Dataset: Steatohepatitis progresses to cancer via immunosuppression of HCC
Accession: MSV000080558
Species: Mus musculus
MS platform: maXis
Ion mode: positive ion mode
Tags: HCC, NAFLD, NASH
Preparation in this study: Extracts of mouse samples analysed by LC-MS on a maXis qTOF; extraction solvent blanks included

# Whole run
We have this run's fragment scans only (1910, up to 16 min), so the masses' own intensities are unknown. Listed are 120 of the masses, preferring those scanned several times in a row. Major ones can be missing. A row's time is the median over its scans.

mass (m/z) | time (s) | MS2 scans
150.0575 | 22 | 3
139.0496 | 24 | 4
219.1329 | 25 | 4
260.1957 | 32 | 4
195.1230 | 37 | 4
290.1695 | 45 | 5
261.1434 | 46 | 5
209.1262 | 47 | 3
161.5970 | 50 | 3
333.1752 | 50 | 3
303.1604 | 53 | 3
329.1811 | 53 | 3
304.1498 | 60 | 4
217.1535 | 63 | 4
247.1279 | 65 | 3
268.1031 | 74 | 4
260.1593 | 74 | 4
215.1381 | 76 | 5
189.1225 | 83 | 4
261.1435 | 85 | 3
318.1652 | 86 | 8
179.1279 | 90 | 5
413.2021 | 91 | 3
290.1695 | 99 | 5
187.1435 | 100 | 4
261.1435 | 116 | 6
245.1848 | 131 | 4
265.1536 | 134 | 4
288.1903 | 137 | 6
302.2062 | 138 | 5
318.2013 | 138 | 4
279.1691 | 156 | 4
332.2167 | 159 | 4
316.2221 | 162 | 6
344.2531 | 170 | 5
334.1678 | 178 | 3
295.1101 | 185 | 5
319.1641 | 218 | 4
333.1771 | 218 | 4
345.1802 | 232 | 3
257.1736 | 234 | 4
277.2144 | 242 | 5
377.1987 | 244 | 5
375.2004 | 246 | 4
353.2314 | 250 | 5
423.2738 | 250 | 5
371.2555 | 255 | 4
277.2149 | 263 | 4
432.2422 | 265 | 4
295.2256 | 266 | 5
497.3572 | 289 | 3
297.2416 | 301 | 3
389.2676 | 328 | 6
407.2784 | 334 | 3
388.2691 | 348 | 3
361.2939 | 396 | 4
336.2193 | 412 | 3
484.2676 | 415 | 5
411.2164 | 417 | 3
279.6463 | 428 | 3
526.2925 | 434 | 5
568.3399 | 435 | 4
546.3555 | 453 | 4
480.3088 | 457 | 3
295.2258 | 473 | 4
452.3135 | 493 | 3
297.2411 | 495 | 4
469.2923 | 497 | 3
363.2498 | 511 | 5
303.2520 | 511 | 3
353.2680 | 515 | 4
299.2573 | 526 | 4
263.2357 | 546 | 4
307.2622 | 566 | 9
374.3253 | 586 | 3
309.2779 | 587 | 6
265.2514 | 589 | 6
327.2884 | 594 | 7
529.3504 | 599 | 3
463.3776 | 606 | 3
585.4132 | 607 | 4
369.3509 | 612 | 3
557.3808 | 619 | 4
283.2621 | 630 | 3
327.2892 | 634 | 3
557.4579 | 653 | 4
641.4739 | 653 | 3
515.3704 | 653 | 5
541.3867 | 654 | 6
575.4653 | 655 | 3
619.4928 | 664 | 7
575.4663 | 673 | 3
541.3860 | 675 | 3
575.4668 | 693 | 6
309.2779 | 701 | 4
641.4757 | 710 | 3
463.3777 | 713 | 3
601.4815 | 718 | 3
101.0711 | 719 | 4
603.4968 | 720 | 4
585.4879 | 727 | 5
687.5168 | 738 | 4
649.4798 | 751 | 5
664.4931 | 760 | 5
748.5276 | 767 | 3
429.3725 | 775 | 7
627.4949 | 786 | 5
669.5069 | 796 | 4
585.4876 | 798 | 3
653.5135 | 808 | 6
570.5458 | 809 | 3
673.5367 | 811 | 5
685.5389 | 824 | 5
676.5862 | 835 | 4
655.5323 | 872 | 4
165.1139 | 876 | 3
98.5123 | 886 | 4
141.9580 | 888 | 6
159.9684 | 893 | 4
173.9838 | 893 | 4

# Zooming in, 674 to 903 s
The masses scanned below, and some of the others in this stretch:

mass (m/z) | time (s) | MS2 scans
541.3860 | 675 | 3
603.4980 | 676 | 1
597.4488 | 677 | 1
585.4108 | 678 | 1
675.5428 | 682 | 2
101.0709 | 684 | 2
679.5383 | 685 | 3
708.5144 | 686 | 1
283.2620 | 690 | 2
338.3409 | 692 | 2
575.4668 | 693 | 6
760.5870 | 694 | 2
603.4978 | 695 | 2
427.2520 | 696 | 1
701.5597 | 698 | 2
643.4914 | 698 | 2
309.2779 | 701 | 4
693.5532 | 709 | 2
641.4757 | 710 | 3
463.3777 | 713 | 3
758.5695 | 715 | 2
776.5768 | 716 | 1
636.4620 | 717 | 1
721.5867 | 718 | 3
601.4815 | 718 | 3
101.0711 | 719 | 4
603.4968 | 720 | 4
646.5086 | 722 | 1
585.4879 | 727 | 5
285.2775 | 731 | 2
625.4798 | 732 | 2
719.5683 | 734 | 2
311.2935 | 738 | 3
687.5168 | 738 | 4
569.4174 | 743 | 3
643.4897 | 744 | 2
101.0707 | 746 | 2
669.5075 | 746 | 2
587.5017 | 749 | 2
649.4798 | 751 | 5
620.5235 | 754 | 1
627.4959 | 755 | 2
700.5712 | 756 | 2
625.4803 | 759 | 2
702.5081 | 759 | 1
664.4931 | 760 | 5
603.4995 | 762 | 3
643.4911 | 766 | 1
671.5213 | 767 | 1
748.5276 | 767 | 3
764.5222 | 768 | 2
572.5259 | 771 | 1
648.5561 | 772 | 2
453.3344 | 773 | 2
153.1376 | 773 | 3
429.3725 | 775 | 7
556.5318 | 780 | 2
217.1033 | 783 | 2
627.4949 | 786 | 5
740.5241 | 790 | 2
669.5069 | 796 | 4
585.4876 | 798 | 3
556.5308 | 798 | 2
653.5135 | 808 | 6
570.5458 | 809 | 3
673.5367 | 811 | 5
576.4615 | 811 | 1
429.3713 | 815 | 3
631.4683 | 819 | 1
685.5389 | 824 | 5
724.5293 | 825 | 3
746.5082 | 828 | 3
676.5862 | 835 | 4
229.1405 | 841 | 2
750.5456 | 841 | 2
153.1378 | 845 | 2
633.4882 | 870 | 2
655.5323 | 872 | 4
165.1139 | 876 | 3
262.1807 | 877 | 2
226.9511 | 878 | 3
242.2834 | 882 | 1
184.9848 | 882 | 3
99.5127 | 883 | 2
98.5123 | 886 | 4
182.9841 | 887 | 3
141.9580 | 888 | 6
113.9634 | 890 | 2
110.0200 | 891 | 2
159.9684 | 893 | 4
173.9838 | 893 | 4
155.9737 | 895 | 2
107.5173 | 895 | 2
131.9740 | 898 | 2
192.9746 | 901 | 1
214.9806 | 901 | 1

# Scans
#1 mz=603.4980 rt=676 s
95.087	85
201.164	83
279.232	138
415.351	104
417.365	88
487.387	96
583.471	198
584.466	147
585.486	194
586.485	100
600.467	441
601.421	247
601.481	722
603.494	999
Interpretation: Tentative composition C38H67O5+.

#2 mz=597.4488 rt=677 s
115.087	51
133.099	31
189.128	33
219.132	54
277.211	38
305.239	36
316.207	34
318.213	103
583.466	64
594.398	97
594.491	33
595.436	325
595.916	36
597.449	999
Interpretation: Tentative composition C36H62NaO5+. Another ion of the same compound would help confirm this.

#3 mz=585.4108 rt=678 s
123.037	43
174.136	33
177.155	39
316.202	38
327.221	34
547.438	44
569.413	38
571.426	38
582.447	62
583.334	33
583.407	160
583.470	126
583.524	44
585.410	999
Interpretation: Tentative composition C36H57O6+. This scan alone may not settle the call.

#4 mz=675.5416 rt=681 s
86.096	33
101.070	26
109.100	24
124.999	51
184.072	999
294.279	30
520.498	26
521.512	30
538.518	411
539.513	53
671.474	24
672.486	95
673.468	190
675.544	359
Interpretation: SM 32:1;O2, C37H75N2O6P, [M+H]+; sphingomyelin by its class-specific fragments. Sum composition; the individual chains are not resolved.
Peak assignments: m/z 184.072 C5H15NO4P+; m/z 538.518 C34H68NO3+; m/z 539.513 C33H67N2O3+; m/z 675.544 C37H76N2O6P+ precursor

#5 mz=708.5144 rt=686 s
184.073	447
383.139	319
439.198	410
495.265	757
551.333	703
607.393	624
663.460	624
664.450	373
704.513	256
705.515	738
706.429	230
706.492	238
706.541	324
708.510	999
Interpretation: Tentative composition C37H75NO9P+.

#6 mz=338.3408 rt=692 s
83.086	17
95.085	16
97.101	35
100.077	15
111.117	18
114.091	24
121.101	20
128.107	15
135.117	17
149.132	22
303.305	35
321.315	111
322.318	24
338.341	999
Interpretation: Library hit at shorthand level: FA 22:1 amide | C22H43NO | [M+H]+.
Peak assignments: m/z 83.086 C6H11+; m/z 95.085 C7H11+; m/z 97.101 C7H13+; m/z 111.117 C8H15+; m/z 114.091 C6H12NO+; m/z 121.101 C9H13+; m/z 128.107 C7H14NO+; m/z 135.117 C10H15+; m/z 149.132 C11H17+; m/z 303.305 C22H39+ (H2O + NH3 lost); m/z 321.315 C22H41O+ (NH3 lost); m/z 338.341 C22H44NO+ precursor

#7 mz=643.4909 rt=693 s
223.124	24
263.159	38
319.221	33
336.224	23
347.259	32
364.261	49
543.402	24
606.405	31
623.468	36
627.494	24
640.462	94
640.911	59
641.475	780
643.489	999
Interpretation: Tentative composition C38H68NaO6+. This scan alone may not settle the call.

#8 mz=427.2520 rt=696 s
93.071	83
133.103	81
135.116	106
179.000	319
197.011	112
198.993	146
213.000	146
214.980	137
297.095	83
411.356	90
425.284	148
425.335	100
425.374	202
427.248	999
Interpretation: No confident match or formula.

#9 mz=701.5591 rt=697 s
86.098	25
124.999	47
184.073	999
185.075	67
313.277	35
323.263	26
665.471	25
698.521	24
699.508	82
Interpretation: sphingomyelin; SM 34:2;O2; C39H77N2O6P; [M+H]+.
Peak assignments: m/z 124.999 C2H6O4P+; m/z 184.073 C5H15NO4P+

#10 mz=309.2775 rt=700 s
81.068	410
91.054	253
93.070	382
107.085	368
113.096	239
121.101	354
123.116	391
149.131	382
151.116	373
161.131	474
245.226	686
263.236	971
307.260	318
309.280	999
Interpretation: The ion is C20H37O2+. Confidence 0.99. Class: Fatty Acyls. May be an in-source fragment.
Peak assignments: m/z 91.054 C7H7+; m/z 93.070 C7H9+; m/z 107.085 C8H11+; m/z 113.096 C7H13O+; m/z 121.101 C9H13+; m/z 123.116 C9H15+; m/z 149.131 C11H17+; m/z 161.131 C12H17+; m/z 245.226 C18H29+; m/z 263.236 C18H31O+ (C2H6O lost); m/z 309.280 C20H37O2+ precursor

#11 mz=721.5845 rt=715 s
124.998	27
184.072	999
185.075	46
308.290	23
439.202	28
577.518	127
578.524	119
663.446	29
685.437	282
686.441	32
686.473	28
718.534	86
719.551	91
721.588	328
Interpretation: C39H82N2O7P+; most likely C39H81N2O7P as [M+H]+. No structure assigned. This scan alone may not settle the call. Confidence 0.79.
Peak assignments: m/z 184.072 C5H15NO4P+; m/z 578.524 C33H73NO4P+; m/z 721.588 C39H82N2O7P+ precursor

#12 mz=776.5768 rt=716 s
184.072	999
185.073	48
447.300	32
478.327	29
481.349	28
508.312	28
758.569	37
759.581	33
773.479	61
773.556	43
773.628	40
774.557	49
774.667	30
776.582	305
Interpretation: Tentatively the lipid PC 34:1;O (C42H82NO9P, [M+H]+). Confidence 0.58.
Peak assignments: m/z 184.072 C5H15NO4P+; m/z 776.582 C42H83NO9P+ precursor

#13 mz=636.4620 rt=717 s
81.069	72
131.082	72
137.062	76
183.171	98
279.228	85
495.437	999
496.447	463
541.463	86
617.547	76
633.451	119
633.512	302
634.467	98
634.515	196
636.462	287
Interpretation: Tentative composition C33H67NO8P+. Confidence 0.64. Class: Glycerophospholipids.
Peak assignments: m/z 81.069 C6H9+; m/z 495.437 C31H59O4+; m/z 636.462 C33H67NO8P+ precursor

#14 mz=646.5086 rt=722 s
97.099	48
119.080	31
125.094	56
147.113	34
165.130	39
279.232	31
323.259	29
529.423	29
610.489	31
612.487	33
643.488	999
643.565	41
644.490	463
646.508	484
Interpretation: Tentative composition C40H69O6+. The selected precursor is its M+1 isotope peak.

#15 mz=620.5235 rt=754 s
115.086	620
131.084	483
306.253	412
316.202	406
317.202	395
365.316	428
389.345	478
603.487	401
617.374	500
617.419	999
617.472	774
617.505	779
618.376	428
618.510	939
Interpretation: Low-mass fragments fit 115.086 C5H11N2O+.

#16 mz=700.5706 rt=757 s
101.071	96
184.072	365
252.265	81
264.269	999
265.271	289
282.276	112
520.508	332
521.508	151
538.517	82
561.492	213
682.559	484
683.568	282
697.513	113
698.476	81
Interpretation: HexCer 18:1;O2/16:0, C40H77NO8, [M+H]+; hexosylceramide by its class-specific fragments.
Peak assignments: m/z 264.269 C18H34N+; m/z 282.276 C18H36NO+; m/z 520.508 C34H66NO2+; m/z 538.517 C34H68NO3+; m/z 682.559 C40H76NO7+ (H2O lost)

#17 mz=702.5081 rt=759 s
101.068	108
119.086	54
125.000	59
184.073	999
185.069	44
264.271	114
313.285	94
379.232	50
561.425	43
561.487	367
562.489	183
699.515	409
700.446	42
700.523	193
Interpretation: Tentative composition C38H73NO8P+. Confidence 0.75. Class: Glycerophospholipids.
Peak assignments: m/z 119.086 C9H11+; m/z 125.000 C2H6O4P+; m/z 184.073 C5H15NO4P+; m/z 561.425 C31H62O6P+; m/z 561.487 C36H65O4+

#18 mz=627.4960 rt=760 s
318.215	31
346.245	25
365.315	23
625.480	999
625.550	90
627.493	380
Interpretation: Tentative composition C38H68NaO5+. Another ion of the same compound would help confirm this.

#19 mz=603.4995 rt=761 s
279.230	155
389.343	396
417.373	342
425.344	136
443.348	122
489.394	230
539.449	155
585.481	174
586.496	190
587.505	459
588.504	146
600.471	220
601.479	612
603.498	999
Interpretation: Tentative composition C38H67O5+. This scan alone may not settle the call.

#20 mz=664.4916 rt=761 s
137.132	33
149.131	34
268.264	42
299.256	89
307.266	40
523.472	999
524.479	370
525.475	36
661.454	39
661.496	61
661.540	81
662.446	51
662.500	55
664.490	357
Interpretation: [M+H]+ of PE 30:0, C35H70NO8P (rule-based lipid annotation).
Peak assignments: m/z 268.264 C17H34NO+; m/z 299.256 C18H35O3+; m/z 523.472 C33H63O4+; m/z 664.490 C35H71NO8P+ precursor

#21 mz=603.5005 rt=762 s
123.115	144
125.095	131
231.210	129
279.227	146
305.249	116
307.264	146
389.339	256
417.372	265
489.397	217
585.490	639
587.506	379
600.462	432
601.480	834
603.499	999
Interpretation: Tentative composition C38H67O5+. This scan alone may not settle the call.

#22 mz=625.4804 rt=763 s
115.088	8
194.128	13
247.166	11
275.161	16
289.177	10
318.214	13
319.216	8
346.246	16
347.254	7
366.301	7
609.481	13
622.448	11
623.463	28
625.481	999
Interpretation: Tentative composition C40H65O5+. This scan alone may not settle the call.

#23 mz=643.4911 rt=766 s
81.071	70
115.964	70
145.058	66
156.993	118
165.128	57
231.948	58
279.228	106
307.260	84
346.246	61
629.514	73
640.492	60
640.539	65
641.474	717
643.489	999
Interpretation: Low-mass fragments fit 165.128 C11H17O+, 81.071 C6H9+.

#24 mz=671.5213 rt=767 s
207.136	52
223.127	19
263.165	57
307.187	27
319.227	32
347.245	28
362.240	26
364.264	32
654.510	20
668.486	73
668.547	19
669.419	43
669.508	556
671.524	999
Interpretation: Tentative composition C42H71O6+. This scan alone may not settle the call.

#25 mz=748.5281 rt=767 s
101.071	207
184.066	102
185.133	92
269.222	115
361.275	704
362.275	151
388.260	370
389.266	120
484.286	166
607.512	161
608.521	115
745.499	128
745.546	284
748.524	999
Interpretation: Tentative composition C43H75NO7P+. Confidence 0.75. Class: Glycerophospholipids.
Peak assignments: m/z 185.133 C14H17+; m/z 361.275 C23H37O3+; m/z 389.266 C24H37O4+; m/z 748.524 C43H75NO7P+ precursor

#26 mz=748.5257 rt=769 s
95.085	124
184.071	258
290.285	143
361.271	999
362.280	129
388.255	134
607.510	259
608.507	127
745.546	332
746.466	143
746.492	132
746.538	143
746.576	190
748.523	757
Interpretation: The ion is C43H75NO7P+. Confidence 0.99. Class: Glycerophospholipids.
Peak assignments: m/z 95.085 C7H11+; m/z 184.071 C5H15NO4P+; m/z 290.285 C20H36N+; m/z 361.271 C23H37O3+; m/z 362.280 C19H41NO3P+; m/z 607.510 C41H67O3+; m/z 748.523 C43H75NO7P+ precursor

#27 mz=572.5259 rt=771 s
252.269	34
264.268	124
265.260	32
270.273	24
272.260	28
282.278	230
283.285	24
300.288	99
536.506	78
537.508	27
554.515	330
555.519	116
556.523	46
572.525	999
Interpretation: C34H70NO5+; most likely C34H69NO5 as [M+H]+. No structure assigned. Confidence 0.98.
Peak assignments: m/z 252.269 C17H34N+; m/z 264.268 C18H34N+; m/z 282.278 C18H36NO+; m/z 300.288 C18H38NO2+; m/z 536.506 C34H66NO3+ (2 H2O lost); m/z 554.515 C34H68NO4+ (H2O lost); m/z 572.525 C34H70NO5+ precursor

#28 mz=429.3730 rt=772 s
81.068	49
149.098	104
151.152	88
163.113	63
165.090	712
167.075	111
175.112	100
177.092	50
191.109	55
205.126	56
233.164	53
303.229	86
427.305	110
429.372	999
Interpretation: Tentative composition C29H49O2+. Confidence 0.81.
Peak assignments: m/z 81.068 C6H9+; m/z 165.090 C10H13O2+; m/z 175.112 C12H15O+; m/z 177.092 C11H13O2+; m/z 303.229 C20H31O2+; m/z 429.372 C29H49O2+ precursor

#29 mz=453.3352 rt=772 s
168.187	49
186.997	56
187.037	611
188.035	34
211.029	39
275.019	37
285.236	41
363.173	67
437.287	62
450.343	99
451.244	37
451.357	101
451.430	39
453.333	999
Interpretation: Tentative composition C30H45O3+. This scan alone may not settle the call. Confidence 0.69.
Peak assignments: m/z 187.037 C11H7O3+; m/z 453.333 C30H45O3+ precursor

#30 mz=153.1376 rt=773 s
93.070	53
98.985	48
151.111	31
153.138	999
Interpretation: Tentative composition C9H17N2+.

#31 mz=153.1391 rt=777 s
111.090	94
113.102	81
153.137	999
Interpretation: Tentative composition C9H17N2+. This scan alone may not settle the call.

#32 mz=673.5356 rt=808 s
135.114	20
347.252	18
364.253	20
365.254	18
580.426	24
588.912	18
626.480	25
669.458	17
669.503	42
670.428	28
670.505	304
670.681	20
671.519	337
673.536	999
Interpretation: Tentative composition C42H73O6+. This scan alone may not settle the call.

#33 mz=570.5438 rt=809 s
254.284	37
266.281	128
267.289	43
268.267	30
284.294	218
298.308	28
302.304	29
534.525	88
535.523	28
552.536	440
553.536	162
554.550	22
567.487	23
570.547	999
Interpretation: Tentatively the lipid Cer 35:0;O3 (C35H71NO4, [M+H]+). Confidence 0.51.
Peak assignments: m/z 254.284 C17H36N+; m/z 284.294 C18H38NO+; m/z 298.308 C19H40NO+; m/z 302.304 C18H40NO2+; m/z 534.525 C35H68NO2+ (2 H2O lost); m/z 552.536 C35H70NO3+ (H2O lost); m/z 570.547 C35H72NO4+ precursor

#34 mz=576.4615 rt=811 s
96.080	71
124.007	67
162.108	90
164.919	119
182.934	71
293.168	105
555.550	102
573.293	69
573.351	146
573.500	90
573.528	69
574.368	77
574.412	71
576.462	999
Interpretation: Tentative composition C33H63NNaO5+. Another ion of the same compound would help confirm this.

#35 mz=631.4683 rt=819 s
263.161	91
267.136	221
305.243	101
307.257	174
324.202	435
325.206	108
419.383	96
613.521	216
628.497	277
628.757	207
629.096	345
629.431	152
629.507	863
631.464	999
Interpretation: Tentative composition C40H64NaO4+. Another ion of the same compound would help confirm this.

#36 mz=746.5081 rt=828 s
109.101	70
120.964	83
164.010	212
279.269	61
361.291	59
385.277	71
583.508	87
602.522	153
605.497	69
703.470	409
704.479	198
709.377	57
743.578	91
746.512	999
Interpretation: Probably PE O-36:5, C41H74NO7P, as [M+Na]+. Confidence 0.75.
Peak assignments: m/z 109.101 C8H13+; m/z 279.269 C19H35O+; m/z 703.470 C39H69NaO7P+ (C2H5N lost); m/z 704.479 C39H70NaO7P+•; m/z 746.512 C41H74NNaO7P+ precursor

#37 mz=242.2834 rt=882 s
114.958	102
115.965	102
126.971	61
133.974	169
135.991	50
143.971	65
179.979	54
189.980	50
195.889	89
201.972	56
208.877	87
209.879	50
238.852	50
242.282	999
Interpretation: Tentative composition C16H36N+.

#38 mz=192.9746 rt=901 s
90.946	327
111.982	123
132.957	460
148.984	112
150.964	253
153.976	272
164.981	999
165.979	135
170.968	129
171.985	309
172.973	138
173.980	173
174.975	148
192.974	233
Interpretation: Neutral losses: C2H2O to 150.964, CO2 to 148.984.

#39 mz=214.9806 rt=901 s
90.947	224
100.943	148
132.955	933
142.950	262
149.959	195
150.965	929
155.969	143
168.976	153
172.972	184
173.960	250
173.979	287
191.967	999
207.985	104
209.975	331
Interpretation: Likely inorganic or metal-containing ion. Confidence 0.80.

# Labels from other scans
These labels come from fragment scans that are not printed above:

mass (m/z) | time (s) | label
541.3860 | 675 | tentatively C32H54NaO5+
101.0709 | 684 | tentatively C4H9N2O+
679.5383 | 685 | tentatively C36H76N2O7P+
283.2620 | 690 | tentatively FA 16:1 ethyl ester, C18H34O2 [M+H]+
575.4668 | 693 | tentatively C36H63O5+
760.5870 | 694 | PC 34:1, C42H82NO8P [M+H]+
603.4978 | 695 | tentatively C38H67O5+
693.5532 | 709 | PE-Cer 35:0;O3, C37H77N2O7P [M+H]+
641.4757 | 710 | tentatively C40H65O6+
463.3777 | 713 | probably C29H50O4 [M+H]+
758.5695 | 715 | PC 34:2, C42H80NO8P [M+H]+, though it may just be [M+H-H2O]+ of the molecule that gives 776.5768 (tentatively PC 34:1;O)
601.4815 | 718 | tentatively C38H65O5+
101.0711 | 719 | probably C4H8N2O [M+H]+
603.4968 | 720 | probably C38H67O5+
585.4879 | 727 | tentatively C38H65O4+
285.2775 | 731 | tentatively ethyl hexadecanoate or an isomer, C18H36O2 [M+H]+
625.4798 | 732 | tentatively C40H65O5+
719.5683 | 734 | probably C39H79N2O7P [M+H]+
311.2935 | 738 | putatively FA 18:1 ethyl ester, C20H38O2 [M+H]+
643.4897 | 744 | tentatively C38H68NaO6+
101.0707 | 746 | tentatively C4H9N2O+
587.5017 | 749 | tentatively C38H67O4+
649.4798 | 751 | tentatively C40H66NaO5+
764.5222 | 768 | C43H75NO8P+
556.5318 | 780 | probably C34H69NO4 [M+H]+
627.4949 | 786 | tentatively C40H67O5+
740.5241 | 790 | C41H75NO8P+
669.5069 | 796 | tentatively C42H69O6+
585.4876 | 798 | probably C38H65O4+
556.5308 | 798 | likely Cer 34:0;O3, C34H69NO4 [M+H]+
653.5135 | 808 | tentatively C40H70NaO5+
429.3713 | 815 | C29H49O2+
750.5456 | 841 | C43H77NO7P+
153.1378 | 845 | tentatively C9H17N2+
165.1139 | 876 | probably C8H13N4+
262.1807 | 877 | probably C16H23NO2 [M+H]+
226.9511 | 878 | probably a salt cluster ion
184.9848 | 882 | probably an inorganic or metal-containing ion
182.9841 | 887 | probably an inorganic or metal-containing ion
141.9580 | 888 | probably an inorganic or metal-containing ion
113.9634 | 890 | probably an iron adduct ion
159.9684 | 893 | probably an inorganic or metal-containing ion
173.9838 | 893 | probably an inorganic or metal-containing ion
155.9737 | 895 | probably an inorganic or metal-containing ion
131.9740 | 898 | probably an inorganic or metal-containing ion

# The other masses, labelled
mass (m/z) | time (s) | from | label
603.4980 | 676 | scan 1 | tentatively C38H67O5+
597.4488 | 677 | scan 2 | tentatively C36H62NaO5+
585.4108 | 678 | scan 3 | tentatively C36H57O6+
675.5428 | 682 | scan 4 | SM 32:1;O2, C37H75N2O6P [M+H]+
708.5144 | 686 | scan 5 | tentatively C37H75NO9P+
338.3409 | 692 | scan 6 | putatively FA 22:1 amide, C22H43NO [M+H]+, usually a lab contaminant
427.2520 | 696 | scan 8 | unknown
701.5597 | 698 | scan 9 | SM 34:2;O2, C39H77N2O6P [M+H]+
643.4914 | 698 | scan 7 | tentatively C38H68NaO6+
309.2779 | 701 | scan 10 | C20H37O2+
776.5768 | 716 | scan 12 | tentatively PC 34:1;O, C42H82NO9P [M+H]+
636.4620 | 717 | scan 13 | tentatively C33H67NO8P+
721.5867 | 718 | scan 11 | probably C39H81N2O7P [M+H]+
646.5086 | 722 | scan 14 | perhaps an isotope peak of C40H69O6+
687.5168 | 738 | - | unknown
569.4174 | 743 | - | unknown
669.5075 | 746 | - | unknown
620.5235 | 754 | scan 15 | unknown
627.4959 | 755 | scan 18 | tentatively C38H68NaO5+
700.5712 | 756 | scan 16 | HexCer 18:1;O2/16:0, C40H77NO8 [M+H]+
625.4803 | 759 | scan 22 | tentatively C40H65O5+
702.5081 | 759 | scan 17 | tentatively C38H73NO8P+
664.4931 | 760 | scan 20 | PE 30:0, C35H70NO8P [M+H]+
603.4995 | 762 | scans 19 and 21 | tentatively C38H67O5+
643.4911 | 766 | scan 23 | unknown
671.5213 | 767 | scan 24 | tentatively C42H71O6+
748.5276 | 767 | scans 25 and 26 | tentatively C43H75NO7P+
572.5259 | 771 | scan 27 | probably C34H69NO5 [M+H]+
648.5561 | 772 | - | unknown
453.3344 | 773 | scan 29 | tentatively C30H45O3+
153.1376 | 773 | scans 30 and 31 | tentatively C9H17N2+
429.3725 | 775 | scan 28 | tentatively C29H49O2+
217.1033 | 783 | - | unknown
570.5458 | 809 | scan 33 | tentatively Cer 35:0;O3, C35H71NO4 [M+H]+
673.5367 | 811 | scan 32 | tentatively C42H73O6+
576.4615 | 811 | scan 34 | tentatively C33H63NNaO5+
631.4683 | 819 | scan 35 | tentatively C40H64NaO4+
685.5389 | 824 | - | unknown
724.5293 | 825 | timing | probably [M+H]+ of the molecule that gives 746.5082 (likely PE O-36:5)
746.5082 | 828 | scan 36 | likely PE O-36:5, C41H74NO7P [M+Na]+
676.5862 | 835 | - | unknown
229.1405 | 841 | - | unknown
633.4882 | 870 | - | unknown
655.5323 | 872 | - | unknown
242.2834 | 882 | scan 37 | tentatively C16H36N+
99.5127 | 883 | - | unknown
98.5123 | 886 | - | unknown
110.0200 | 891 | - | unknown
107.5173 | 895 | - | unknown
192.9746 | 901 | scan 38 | unknown
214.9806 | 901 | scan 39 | probably an inorganic or metal-containing ion

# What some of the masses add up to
- At 828 s, 2 masses probably come from one molecule, likely PE O-36:5 (C41H74NO7P): 746.5082 [M+Na]+ and 724.5293 [M+H]+.